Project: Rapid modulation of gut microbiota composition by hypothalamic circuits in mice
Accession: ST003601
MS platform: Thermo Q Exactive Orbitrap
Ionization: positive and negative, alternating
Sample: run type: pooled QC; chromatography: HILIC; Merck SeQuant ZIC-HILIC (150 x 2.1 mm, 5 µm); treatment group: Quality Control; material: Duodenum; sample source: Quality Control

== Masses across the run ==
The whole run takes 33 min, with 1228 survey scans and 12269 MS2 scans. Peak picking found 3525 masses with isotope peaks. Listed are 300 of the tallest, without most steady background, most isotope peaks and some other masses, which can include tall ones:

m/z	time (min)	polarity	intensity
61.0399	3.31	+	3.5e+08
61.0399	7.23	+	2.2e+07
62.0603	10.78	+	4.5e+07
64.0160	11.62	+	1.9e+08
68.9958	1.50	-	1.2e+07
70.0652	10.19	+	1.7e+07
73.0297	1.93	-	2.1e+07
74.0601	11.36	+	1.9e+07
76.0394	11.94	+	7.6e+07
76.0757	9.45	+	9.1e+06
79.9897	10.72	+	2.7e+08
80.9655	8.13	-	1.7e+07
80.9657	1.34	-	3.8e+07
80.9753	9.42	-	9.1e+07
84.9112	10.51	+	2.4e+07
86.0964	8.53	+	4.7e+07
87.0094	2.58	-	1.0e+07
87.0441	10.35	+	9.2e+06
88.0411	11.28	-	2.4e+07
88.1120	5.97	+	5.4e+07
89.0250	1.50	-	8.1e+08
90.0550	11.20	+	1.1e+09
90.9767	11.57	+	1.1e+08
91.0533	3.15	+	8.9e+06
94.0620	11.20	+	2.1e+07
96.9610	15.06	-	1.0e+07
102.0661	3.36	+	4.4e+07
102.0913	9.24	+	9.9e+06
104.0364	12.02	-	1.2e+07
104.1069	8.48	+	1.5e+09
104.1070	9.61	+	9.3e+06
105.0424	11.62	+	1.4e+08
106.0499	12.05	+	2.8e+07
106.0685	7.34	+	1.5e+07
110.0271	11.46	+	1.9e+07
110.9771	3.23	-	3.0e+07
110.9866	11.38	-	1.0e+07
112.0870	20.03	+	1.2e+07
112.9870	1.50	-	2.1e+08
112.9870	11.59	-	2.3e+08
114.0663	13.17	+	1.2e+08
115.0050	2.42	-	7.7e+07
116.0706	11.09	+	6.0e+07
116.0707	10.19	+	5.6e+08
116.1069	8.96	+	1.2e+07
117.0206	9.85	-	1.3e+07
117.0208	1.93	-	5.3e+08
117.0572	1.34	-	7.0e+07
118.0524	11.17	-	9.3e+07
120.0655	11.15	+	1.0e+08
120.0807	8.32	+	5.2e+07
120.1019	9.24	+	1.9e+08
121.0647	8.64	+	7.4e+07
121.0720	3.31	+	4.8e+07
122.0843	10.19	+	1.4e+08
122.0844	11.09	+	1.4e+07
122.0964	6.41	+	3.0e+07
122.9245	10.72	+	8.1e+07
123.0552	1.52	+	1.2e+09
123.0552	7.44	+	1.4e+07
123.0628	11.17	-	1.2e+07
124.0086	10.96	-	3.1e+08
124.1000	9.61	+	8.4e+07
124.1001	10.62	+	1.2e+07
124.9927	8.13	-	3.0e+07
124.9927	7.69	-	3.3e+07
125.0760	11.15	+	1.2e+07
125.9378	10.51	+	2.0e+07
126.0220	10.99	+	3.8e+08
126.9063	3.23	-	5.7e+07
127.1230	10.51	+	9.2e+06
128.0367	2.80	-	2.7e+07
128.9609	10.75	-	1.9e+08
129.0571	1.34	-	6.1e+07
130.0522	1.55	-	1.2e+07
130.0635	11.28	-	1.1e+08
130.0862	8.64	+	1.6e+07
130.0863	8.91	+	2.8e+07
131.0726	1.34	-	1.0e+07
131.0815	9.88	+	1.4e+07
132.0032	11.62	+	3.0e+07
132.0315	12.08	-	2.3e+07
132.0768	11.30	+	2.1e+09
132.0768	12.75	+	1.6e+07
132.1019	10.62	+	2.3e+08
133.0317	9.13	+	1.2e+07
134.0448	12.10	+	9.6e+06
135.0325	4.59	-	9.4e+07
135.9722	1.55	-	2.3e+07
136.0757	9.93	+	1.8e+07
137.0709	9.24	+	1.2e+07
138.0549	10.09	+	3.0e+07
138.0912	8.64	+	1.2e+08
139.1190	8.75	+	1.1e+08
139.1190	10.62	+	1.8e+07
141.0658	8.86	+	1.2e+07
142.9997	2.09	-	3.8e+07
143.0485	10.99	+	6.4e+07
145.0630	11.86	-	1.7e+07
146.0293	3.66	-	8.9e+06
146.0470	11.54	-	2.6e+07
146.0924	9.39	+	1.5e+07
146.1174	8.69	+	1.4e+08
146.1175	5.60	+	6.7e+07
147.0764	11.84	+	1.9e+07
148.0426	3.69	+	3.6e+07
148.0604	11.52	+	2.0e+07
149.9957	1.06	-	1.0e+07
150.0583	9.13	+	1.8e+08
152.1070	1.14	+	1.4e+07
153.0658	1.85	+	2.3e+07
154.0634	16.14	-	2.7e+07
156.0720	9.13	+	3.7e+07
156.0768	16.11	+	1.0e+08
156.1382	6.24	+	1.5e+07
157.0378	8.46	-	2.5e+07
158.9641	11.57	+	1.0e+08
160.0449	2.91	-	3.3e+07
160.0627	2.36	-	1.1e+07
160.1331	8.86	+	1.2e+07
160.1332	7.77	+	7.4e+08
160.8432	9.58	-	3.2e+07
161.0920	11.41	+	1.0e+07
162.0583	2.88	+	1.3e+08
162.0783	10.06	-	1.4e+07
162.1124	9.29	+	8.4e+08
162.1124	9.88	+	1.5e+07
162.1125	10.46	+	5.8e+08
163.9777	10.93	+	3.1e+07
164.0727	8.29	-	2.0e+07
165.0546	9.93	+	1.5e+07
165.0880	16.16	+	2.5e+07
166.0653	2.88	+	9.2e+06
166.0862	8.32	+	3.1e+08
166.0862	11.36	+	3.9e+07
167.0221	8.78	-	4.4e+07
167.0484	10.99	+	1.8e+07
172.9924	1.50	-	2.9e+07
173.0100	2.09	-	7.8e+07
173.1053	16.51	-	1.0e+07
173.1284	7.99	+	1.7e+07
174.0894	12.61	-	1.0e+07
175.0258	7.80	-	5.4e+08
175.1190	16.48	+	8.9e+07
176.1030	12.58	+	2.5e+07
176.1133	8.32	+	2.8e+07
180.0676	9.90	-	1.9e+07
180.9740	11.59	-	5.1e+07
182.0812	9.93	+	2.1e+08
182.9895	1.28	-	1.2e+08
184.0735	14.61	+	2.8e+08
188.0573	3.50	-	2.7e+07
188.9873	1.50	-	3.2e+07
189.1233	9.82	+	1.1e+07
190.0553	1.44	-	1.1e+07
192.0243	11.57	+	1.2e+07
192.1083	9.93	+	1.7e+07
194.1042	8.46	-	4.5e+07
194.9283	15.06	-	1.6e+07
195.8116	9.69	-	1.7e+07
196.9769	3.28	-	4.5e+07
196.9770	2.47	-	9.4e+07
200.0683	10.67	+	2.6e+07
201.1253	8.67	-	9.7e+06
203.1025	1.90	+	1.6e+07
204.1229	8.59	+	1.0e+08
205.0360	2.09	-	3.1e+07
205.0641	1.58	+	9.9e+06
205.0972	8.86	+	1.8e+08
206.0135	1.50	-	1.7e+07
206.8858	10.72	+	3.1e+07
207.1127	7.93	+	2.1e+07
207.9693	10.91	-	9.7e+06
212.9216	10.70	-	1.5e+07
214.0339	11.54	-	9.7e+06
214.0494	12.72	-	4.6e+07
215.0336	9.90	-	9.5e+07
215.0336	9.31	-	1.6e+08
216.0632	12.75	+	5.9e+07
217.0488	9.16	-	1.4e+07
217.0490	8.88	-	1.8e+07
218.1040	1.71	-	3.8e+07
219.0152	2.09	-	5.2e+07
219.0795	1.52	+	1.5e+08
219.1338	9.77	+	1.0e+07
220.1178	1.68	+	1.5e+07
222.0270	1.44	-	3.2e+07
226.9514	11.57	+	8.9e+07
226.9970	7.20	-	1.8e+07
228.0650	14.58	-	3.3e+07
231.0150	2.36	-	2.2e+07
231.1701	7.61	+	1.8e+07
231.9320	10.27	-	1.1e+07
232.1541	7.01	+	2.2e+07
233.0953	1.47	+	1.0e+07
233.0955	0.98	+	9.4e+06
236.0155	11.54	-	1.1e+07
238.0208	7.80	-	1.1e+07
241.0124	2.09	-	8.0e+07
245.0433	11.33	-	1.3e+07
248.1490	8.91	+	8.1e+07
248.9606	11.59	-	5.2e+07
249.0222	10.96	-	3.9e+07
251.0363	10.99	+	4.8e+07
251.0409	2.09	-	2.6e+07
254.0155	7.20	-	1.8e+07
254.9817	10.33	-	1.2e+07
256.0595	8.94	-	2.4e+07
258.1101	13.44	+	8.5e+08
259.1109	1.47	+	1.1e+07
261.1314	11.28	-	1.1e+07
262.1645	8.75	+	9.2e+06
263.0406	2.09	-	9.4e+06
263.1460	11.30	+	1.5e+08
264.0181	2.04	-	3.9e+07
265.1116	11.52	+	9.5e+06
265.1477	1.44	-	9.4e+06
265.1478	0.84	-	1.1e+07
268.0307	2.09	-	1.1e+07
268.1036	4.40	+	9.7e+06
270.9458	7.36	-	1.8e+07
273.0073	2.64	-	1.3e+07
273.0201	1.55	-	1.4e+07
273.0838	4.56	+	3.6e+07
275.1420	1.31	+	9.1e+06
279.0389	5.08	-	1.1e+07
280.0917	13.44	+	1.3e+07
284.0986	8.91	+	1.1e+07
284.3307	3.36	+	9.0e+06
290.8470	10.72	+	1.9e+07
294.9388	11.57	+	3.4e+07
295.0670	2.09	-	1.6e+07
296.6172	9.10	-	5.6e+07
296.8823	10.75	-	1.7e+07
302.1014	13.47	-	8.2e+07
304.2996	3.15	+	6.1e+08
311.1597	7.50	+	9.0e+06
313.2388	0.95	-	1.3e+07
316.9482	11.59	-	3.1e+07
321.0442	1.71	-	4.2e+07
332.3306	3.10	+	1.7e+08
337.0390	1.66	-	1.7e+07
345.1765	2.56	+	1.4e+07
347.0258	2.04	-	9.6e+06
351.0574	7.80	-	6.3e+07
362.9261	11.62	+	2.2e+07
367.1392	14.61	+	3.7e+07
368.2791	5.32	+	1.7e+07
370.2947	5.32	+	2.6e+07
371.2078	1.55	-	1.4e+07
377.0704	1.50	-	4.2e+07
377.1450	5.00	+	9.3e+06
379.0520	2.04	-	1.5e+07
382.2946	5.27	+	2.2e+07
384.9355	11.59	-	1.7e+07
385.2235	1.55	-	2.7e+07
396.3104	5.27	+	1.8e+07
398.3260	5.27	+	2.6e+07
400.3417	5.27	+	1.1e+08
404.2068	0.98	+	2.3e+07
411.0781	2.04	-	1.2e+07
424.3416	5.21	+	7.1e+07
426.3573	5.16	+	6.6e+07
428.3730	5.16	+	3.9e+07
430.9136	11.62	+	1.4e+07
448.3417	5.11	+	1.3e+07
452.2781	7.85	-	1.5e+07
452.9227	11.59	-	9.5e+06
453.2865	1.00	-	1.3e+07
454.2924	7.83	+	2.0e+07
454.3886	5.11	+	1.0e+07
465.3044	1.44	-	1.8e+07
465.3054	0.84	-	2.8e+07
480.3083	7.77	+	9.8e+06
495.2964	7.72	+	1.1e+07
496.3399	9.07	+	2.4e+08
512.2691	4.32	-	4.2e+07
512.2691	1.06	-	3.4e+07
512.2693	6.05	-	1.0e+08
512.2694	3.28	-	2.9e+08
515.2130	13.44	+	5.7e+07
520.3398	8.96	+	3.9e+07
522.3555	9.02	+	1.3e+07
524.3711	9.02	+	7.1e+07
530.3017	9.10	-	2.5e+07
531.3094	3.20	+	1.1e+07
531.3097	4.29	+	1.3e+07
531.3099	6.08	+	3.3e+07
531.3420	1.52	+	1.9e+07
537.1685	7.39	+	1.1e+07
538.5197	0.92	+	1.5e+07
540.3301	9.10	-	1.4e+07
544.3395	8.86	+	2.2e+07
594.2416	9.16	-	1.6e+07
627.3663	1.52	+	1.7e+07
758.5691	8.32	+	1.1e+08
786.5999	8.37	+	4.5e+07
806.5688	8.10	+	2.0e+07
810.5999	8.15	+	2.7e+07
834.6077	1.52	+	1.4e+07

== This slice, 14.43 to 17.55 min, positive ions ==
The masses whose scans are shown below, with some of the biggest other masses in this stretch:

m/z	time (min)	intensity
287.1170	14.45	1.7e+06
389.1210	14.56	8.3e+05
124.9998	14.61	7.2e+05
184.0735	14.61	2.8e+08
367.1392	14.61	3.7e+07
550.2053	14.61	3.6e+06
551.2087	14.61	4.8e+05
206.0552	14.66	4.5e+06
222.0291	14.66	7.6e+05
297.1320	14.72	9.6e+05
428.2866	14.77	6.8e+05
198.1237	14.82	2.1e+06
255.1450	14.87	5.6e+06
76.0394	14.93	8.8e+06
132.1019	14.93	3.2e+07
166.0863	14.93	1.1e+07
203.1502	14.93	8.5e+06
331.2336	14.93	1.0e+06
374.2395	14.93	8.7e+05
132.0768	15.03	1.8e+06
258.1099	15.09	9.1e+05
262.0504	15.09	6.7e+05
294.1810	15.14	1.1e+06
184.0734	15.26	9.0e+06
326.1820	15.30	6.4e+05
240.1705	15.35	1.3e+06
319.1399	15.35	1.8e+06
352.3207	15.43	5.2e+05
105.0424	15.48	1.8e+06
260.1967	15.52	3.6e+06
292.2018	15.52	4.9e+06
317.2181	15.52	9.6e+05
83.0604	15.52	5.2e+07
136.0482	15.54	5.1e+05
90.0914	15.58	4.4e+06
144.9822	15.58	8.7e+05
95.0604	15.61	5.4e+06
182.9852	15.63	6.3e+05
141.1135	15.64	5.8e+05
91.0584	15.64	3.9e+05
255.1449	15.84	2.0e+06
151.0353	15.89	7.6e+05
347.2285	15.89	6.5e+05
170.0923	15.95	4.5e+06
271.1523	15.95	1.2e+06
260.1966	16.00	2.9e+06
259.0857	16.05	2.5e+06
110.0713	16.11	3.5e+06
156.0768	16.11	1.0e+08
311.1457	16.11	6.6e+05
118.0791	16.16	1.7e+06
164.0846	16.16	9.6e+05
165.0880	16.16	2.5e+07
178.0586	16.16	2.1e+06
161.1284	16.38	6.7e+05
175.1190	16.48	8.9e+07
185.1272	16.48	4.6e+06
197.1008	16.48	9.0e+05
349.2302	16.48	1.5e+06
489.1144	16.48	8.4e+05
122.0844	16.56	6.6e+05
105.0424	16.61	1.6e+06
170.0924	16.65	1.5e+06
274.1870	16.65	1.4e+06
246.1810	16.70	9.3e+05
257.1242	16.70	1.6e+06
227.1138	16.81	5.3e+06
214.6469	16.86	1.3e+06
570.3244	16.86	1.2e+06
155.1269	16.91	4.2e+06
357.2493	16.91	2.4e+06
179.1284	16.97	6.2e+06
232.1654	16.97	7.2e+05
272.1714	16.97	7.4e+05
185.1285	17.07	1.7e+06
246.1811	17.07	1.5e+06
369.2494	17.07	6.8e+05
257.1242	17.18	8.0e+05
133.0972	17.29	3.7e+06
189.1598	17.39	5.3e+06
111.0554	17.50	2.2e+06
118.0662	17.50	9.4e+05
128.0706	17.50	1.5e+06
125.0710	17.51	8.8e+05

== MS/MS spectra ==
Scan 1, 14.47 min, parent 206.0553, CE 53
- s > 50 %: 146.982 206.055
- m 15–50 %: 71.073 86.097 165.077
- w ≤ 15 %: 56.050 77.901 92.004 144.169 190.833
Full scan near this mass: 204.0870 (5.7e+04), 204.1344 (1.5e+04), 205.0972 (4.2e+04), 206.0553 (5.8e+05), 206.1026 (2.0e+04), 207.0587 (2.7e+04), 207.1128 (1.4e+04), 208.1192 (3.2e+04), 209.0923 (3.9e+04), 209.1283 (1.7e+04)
[M+Na]+ of C5H14NO4P, probably Phosphocholine, C[N+](C)(C)CCOP(=O)([O-])O. Class: Organic phosphoric acids and derivatives.
Peak formulas, by exact mass:
206.055 C5H14NNaO4P+ precursor
146.982 C2H5NaO4P+ (loss of C3H9N)
86.097 C5H12N+
56.050 C3H6N+
Chance of each structure for C5H14NO4P [M+Na]+:
Phosphocholine, C[N+](C)(C)CCOP(=O)([O-])O (0.85)
something else (0.15)

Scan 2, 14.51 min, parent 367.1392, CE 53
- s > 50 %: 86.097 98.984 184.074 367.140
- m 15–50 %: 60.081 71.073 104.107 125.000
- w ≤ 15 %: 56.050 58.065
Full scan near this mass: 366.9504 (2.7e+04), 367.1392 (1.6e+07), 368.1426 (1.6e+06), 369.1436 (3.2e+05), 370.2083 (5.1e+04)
Appears at about the same time as scan 1, and the two masses fit one molecule, C5H14NO4P, as [M+Na]+ there and [2M+H]+ here. That would make the ion C10H29N2O8P2+.
Peak formulas, by exact mass:
367.140 C10H29N2O8P2+ precursor
184.074 C5H15NO4P+
125.000 C2H6O4P+
104.107 C5H14NO+
98.984 H4O4P+
86.097 C5H12N+
60.081 C3H10N+
58.065 C3H8N+
56.050 C3H6N+

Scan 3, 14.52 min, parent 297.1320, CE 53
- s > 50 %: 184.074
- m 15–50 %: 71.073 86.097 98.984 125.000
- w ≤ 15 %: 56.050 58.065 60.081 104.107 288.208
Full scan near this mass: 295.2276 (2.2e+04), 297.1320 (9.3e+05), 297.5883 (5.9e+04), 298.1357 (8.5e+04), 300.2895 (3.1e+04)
Fragments with one fitting formula: 86.097 C5H12N+, 60.081 C3H10N+. Candidate ion formulas, none certain: C14H18N4NaO2+, score 0.17.

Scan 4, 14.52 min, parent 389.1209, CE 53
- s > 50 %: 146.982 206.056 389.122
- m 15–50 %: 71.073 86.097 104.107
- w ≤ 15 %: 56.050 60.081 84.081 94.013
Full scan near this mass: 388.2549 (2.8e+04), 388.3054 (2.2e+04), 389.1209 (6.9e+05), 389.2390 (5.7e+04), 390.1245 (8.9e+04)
Ion formula probably C10H28N2NaO8P2+.
Peak formulas, by exact mass:
389.122 C10H28N2NaO8P2+ precursor
206.056 C5H14NNaO4P+
104.107 C5H14NO+
94.013 CH4NO4+
86.097 C5H12N+
84.081 C5H10N+
60.081 C3H10N+
56.050 C3H6N+

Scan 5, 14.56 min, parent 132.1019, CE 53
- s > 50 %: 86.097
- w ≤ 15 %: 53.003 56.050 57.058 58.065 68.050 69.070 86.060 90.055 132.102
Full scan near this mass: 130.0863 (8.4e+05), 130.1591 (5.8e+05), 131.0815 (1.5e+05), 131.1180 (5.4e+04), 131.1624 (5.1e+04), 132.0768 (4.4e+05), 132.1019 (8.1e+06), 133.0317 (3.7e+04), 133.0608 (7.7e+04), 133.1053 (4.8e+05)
Tentatively Leucine, CC(C)CC(N)C(=O)O or a related isomer (C6H13NO2, [M+H]+). Class: Carboxylic acids and derivatives.
Peak formulas, by exact mass:
132.102 C6H14NO2+ precursor
90.055 C3H8NO2+ (loss of C3H6)
86.097 C5H12N+ (loss of CH2O2)
86.060 C4H8NO+ (loss of C2H6O)
69.070 C5H9+ (loss of CH5NO2)

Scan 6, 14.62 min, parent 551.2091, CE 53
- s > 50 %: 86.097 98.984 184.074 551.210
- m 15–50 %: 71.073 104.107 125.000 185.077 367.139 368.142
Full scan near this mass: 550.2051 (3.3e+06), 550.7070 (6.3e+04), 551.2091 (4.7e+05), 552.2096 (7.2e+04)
Fragments with one fitting formula: 104.107 C5H14NO+, 86.097 C5H12N+. Often a marker: 104.107 (choline); isomers are possible.

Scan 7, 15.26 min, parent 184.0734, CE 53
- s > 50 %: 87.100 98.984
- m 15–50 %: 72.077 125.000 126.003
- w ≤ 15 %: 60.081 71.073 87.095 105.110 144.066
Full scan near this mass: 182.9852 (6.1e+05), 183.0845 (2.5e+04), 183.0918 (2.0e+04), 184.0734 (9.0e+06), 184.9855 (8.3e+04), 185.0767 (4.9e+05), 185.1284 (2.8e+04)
The ion is C5H15NO4P+. Much of the strong signal is not assigned to this ion.

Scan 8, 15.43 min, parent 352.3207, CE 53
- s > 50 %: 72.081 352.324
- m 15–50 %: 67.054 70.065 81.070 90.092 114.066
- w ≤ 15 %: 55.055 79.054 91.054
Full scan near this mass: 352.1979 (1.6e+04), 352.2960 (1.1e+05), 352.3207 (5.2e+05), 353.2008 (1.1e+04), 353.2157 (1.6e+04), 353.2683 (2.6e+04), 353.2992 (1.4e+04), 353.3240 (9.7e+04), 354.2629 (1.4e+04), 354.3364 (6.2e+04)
Fragments with one fitting formula: 114.066 C4H8N3O+, 91.054 C7H7+, 90.092 C4H12NO+, 81.070 C6H9+, 79.054 C6H7+, 72.081 C4H10N+, 70.065 C4H8N+, 67.054 C5H7+, 55.055 C4H7+. Often a marker: 70.065 (proline immonium); isomers are possible.

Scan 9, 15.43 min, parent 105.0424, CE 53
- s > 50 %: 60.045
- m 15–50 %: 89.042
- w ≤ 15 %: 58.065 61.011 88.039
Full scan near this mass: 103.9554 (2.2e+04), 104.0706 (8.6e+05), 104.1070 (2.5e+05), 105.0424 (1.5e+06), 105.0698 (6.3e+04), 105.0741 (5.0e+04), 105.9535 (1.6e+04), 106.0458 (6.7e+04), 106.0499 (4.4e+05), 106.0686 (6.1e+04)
Ion formula probably C4H6N2Na+. This ion alone may not settle the call. Much of the strong signal is not assigned to this ion.

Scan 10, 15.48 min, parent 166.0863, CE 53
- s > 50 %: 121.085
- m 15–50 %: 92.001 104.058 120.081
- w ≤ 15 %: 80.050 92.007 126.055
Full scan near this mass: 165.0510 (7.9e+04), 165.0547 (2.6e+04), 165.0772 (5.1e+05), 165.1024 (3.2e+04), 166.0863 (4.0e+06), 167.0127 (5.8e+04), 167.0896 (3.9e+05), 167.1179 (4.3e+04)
The ion is C9H12NO2+. Much of the strong signal is not assigned to this ion.

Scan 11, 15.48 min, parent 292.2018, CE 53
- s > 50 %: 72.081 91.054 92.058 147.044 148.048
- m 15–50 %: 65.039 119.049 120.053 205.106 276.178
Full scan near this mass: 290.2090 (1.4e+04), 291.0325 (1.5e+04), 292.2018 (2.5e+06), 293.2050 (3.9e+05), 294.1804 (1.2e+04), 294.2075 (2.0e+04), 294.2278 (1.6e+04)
Ion C16H26N3O2+, likely [M+H]+ of C16H25N3O2; structure open. A better scan would help confirm this.
Peak formulas, by exact mass:
147.044 C9H7O2+
119.049 C8H7O+
91.054 C7H7+
72.081 C4H10N+
65.039 C5H5+
Chance of each structure for C16H25N3O2 [M+H]+:
NCCCCNCCCNC(=O)C=Cc1ccc(O)cc1 (in silico) (0.17)
p-Coumaroyl spermidine, NCCCNCCCCNC(=O)C=Cc1ccc(O)cc1 (0.12)
something else (0.71)

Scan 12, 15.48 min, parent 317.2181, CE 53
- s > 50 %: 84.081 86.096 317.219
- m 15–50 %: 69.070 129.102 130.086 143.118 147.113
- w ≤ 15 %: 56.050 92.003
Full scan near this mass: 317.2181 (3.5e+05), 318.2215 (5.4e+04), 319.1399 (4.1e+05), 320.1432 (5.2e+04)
Tentatively glycylisoleucyllysine, CCC(C)C(NC(=O)CN)C(=O)NC(CCCCN)C(=O)O or a related isomer (C14H28N4O4, [M+H]+). Class: Polypeptides.
Peak formulas, by exact mass:
317.219 C14H29N4O4+ precursor
147.113 C6H15N2O2+
143.118 C7H15N2O+
130.086 C6H12NO2+
129.102 C6H13N2O+
86.096 C5H12N+
84.081 C5H10N+
69.070 C5H9+
56.050 C3H6N+
Chance of each structure for C14H28N4O4 [M+H]+:
glycylisoleucyllysine, CCC(C)C(NC(=O)CN)C(=O)NC(CCCCN)C(=O)O (0.09)
glycylleucyllysine, CC(C)CC(NC(=O)CN)C(=O)NC(CCCCN)C(=O)O (0.04)
something else (0.87)

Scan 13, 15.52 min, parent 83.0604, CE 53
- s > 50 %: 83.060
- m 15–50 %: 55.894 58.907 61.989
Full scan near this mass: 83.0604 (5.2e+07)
Ion formula probably C4H7N2+.

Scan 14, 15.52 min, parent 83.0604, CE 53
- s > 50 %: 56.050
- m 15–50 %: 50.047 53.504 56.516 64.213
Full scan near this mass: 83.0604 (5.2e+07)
The ion is C4H7N2+. A better scan would help confirm this. Much of the strong signal is not assigned to this ion.

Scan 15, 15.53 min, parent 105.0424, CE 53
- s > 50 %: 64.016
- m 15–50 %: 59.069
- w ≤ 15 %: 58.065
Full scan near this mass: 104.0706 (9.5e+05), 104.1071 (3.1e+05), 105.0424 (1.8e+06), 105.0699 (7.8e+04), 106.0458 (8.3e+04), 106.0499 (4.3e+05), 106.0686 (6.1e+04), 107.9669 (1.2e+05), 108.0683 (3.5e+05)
Ion formula probably C4H6N2Na+. This ion alone may not settle the call.
Peak formulas, by exact mass:
64.016 C2H3NNa+ (loss of C2H3N)

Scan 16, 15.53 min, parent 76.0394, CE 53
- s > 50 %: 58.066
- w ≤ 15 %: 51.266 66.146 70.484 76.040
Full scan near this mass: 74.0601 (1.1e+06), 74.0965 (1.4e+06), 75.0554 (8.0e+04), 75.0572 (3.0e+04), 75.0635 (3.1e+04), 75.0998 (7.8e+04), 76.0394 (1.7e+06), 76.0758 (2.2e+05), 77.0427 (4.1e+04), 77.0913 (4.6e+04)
The ion is C2H6NO2+. A better scan would help confirm this. Much of the strong signal is not assigned to this ion.

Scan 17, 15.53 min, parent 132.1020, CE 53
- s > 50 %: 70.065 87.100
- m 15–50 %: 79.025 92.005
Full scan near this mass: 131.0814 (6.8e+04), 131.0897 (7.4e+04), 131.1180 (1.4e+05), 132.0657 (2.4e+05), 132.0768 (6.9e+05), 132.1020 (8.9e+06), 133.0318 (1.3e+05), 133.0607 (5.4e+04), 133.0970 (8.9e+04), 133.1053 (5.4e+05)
The ion is C6H14NO2+. Much of the strong signal is not assigned to this ion.

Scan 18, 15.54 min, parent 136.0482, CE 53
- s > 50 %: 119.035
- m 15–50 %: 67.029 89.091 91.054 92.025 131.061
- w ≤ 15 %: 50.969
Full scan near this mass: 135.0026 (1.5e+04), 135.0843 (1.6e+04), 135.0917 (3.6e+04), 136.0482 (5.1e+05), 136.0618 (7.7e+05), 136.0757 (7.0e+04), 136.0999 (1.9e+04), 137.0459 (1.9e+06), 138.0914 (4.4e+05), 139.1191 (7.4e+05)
Fragments with one fitting formula: 92.025 C4H2N3+, 67.029 C3H3N2+. The spectrum may be mixed.

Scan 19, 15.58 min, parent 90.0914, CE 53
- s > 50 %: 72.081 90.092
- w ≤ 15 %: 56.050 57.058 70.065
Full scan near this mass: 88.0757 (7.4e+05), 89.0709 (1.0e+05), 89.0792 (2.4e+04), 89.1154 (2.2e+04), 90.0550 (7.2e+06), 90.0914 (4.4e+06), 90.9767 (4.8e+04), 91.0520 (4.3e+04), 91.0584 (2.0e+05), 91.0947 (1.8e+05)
[M+H]+ of C4H11NO, probably Dimethylethanolamine, CN(C)CCO. Class: Organonitrogen compounds. The spectrum may be mixed.
Peak formulas, by exact mass:
90.092 C4H12NO+ precursor
72.081 C4H10N+ (loss of H2O)
Chance of each structure for C4H11NO [M+H]+:
Dimethylethanolamine, CN(C)CCO (0.77)
something else (0.23)

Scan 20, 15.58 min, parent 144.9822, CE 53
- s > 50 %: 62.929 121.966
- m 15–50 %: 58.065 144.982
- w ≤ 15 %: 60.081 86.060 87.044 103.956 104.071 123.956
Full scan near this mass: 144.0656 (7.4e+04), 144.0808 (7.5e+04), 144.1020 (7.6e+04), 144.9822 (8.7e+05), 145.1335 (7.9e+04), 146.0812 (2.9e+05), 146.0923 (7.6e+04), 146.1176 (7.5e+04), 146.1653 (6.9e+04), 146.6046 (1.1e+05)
Reads as inorganic or metal-containing ion. A better scan would help confirm this.

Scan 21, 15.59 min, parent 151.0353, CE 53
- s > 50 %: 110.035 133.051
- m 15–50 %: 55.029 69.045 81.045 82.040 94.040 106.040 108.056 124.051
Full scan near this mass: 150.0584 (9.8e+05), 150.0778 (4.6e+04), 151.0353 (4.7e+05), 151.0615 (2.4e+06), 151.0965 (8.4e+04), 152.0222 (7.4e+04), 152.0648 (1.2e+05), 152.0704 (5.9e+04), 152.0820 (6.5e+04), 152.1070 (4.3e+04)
Fragments with one fitting formula: 82.040 C3H4N3+, 81.045 C4H5N2+. The spectrum may be mixed.

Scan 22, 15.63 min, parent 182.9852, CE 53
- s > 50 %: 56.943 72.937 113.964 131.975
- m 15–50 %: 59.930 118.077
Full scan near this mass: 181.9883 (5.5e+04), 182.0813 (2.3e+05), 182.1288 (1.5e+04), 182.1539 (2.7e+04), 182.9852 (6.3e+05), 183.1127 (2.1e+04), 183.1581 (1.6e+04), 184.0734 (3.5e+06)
Reads as inorganic or metal-containing ion.

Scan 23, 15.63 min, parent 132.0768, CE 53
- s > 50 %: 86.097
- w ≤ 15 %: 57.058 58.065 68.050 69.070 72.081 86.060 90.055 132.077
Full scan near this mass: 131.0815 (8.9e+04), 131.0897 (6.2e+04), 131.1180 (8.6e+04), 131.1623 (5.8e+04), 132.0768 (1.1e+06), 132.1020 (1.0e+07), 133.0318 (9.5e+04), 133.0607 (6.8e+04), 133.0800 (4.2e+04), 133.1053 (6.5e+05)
The ion is C4H10N3O2+. Much of the strong signal is not assigned to this ion. The spectrum may be mixed.

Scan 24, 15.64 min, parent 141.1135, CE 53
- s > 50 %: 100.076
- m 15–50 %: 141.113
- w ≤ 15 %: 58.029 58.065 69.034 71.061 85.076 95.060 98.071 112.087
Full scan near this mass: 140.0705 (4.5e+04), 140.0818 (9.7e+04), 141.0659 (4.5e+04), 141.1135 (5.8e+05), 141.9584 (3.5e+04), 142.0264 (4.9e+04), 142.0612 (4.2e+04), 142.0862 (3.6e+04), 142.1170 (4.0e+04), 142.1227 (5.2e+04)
The ion is C6H13N4+.

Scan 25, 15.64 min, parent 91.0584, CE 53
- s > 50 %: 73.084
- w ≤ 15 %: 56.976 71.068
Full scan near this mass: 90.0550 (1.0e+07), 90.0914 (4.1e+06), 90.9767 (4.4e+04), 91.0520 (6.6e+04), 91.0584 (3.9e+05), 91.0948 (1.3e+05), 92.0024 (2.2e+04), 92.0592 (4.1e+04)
Ion formula probably C3H8NO2+. What was isolated is the M+1 isotope of that ion.

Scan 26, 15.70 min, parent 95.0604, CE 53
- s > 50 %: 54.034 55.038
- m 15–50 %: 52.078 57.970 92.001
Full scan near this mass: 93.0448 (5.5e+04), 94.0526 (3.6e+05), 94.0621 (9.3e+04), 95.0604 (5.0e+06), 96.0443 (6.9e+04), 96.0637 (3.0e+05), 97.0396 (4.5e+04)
The ion is C5H7N2+. A better scan would help confirm this. Much of the strong signal is not assigned to this ion.

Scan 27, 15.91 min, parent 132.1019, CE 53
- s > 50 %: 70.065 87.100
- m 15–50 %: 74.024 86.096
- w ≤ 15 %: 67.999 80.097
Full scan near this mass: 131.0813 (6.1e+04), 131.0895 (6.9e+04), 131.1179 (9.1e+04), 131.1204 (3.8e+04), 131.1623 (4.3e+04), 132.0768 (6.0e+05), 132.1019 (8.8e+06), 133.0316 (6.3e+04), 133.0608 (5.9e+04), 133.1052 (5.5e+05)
The ion is C6H14NO2+. May be an in-source fragment. Much of the strong signal is not assigned to this ion.

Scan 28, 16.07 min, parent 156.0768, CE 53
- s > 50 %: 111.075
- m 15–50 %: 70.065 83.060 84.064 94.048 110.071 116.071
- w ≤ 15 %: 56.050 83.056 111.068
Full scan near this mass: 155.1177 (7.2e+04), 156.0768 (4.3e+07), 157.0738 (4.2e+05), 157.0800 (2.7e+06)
The ion is C6H10N3O2+. Much of the strong signal is not assigned to this ion.

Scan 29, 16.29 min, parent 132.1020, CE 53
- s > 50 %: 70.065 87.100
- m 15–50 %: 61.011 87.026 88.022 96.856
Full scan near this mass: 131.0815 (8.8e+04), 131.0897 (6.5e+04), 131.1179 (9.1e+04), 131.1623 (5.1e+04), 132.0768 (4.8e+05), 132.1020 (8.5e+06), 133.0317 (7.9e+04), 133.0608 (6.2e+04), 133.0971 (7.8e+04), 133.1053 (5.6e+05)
Ion C6H14NO2+, likely [M+H]+ of C6H13NO2; structure open. Much of the strong signal is not assigned to this ion.

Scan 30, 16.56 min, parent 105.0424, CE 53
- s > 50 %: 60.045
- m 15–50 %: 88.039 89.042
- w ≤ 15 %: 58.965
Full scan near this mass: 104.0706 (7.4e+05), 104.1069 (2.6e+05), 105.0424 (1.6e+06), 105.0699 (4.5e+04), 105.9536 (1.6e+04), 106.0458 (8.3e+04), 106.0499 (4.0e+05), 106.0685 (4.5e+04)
Ion formula probably C4H6N2Na+. A better scan would help confirm this. Much of the strong signal is not assigned to this ion.

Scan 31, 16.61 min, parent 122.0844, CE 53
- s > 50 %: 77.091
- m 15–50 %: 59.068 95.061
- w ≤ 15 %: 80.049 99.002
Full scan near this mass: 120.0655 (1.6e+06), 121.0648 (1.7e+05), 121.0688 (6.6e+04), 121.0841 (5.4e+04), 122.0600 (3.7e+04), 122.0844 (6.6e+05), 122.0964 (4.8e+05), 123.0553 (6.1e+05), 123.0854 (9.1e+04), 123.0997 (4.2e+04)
Fragments with one fitting formula: 95.061 C5H7N2+, 80.049 C5H6N+.

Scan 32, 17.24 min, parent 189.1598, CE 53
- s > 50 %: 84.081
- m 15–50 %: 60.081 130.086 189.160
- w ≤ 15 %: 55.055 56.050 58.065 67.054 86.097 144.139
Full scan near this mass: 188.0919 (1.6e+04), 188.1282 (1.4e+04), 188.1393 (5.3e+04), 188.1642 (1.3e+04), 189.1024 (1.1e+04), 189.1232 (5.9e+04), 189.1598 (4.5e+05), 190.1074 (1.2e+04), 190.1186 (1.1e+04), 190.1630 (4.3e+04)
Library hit: Nepsilon,nepsilon,nepsilon-trimethyllysine; C9H20N2O2; [M+H]+; C[N+](C)(C)CCCCC(N)C(=O)[O-]. Compound class: Carboxylic acids and derivatives.
Peak formulas, by exact mass:
189.160 C9H21N2O2+ precursor
144.139 C8H18NO+ (loss of CH3NO)
130.086 C6H12NO2+ (loss of C3H9N)
86.097 C5H12N+
84.081 C5H10N+
67.054 C5H7+
60.081 C3H10N+ protonated trimethylamine
56.050 C3H6N+

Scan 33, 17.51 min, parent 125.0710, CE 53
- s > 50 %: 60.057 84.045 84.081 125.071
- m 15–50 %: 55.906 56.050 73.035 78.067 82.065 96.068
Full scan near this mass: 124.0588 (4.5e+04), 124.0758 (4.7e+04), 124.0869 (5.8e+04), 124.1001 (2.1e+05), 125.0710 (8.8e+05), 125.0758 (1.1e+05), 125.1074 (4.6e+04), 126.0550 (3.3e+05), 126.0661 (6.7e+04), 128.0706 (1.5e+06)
The ion is C6H9N2O+.

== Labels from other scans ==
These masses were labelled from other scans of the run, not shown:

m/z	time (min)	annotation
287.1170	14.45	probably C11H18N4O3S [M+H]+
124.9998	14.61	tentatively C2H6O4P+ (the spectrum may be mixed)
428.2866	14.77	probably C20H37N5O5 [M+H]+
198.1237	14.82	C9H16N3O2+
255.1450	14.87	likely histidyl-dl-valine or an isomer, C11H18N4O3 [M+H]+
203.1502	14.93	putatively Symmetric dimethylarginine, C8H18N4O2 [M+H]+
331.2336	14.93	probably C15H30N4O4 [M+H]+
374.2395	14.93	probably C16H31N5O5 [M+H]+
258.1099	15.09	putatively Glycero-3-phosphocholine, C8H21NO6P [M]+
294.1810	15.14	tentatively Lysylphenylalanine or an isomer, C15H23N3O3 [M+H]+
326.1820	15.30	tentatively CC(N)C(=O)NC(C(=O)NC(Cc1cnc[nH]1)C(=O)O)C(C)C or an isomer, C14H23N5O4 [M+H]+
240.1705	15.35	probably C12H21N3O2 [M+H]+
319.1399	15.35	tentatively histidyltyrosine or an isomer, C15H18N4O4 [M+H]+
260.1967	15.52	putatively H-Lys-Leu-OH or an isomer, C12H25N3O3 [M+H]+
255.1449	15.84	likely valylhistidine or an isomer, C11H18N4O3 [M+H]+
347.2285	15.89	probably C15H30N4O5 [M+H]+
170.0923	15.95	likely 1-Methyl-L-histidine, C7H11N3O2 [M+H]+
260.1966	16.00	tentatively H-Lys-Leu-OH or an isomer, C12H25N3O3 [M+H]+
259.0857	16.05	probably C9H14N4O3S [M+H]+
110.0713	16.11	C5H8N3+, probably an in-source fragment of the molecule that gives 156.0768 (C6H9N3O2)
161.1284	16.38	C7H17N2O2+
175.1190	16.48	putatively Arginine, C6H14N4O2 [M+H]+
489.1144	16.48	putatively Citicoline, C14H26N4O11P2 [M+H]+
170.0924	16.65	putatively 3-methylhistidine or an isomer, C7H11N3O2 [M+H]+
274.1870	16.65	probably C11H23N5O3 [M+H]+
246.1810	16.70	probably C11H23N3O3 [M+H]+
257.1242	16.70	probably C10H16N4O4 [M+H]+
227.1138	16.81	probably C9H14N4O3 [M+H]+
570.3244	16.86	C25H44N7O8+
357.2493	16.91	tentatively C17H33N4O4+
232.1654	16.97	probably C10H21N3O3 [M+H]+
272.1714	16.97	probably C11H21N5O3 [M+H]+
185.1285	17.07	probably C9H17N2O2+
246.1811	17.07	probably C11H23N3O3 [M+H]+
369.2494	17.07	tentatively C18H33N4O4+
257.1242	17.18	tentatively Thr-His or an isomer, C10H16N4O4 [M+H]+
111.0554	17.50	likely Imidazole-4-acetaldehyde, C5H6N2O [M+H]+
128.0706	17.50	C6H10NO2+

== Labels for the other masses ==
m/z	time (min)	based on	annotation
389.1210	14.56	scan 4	tentatively C10H28N2NaO8P2+
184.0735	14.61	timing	probably [M+H]+ of the molecule that gives 206.0552 (likely Phosphocholine)
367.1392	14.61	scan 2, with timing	probably [2M+H]+ of the molecule that gives 206.0552 (likely Phosphocholine)
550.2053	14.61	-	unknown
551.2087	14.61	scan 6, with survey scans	probably an isotope peak of 550.2053
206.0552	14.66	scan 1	likely Phosphocholine, C5H14NO4P [M+Na]+
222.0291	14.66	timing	probably [M+K]+ of the molecule that gives 206.0552 (likely Phosphocholine)
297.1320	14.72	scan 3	unknown
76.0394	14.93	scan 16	probably C2H6NO2+ (the spectrum may be mixed)
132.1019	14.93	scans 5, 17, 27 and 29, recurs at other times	tentatively Leucine or an isomer, C6H13NO2 [M+H]+ (perhaps background, or a peak's tail)
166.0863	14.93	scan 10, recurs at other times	probably C9H12NO2+ (the spectrum may be mixed) (perhaps background, or a peak's tail)
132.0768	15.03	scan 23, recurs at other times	probably C4H10N3O2+ (the spectrum may be mixed) (perhaps background, or a peak's tail)
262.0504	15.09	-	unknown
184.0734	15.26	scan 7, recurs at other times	probably C5H15NO4P+ (the spectrum may be mixed) (perhaps background, or a peak's tail)
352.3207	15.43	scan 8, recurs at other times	unknown (perhaps background, or a peak's tail)
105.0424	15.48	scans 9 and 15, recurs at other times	tentatively C4H6N2Na+ (the spectrum may be mixed) (perhaps background, or a peak's tail)
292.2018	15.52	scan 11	probably C16H25N3O2 [M+H]+
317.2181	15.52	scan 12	tentatively glycylisoleucyllysine or an isomer, C14H28N4O4 [M+H]+
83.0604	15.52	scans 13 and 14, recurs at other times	tentatively C4H7N2+ (perhaps background, or a peak's tail)
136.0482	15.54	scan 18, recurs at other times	unknown (perhaps background, or a peak's tail)
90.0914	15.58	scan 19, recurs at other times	likely Dimethylethanolamine, C4H11NO [M+H]+ (the spectrum may be mixed) (perhaps background, or a peak's tail)
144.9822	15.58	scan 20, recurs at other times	probably an inorganic or metal-containing ion (perhaps background, or a peak's tail)
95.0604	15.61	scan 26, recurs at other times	probably C5H7N2+ (the spectrum may be mixed) (perhaps background, or a peak's tail)
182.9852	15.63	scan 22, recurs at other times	probably an inorganic or metal-containing ion (perhaps background, or a peak's tail)
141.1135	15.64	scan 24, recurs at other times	probably C6H13N4+ (perhaps background, or a peak's tail)
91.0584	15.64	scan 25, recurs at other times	perhaps an isotope peak of C3H8NO2+ (perhaps background, or a peak's tail)
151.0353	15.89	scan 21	unknown
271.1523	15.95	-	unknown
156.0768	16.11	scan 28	probably C6H10N3O2+ (the spectrum may be mixed), which with 178.0586, 311.1457 and 110.0713 fits [M+H]+ of C6H9N3O2
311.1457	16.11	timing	probably [2M+H]+ of the molecule that gives 156.0768 (C6H9N3O2)
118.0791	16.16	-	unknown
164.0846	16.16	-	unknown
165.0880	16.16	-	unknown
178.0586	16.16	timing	probably [M+Na]+ of the molecule that gives 156.0768 (C6H9N3O2)
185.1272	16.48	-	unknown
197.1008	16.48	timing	probably [M+Na]+ of the molecule that gives 175.1190 (putatively Arginine)
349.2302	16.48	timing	probably [2M+H]+ of the molecule that gives 175.1190 (putatively Arginine)
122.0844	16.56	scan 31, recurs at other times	unknown (perhaps background, or a peak's tail)
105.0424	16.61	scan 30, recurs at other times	tentatively C4H6N2Na+ (the spectrum may be mixed) (perhaps background, or a peak's tail)
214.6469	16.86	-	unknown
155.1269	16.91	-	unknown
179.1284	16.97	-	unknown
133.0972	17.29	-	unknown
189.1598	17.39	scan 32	putatively Nepsilon,nepsilon,nepsilon-trimethyllysine, C9H20N2O2 [M+H]+
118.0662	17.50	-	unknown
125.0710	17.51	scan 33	probably C6H9N2O+

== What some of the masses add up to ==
- At 14.66 min, 4 masses probably come from one molecule, likely Phosphocholine (C5H14NO4P): 206.0552 [M+Na]+, 184.0735 [M+H]+, 222.0291 [M+K]+ and 367.1392 [2M+H]+.
- At 16.11 min, 4 masses probably come from one molecule, C6H9N3O2: 156.0768 [M+H]+, 178.0586 [M+Na]+, 311.1457 [2M+H]+ and 110.0713 fragment.
- At 16.48 min, 3 masses probably come from one molecule, putatively Arginine (C6H14N4O2): 175.1190 [M+H]+, 197.1008 [M+Na]+ and 349.2302 [2M+H]+.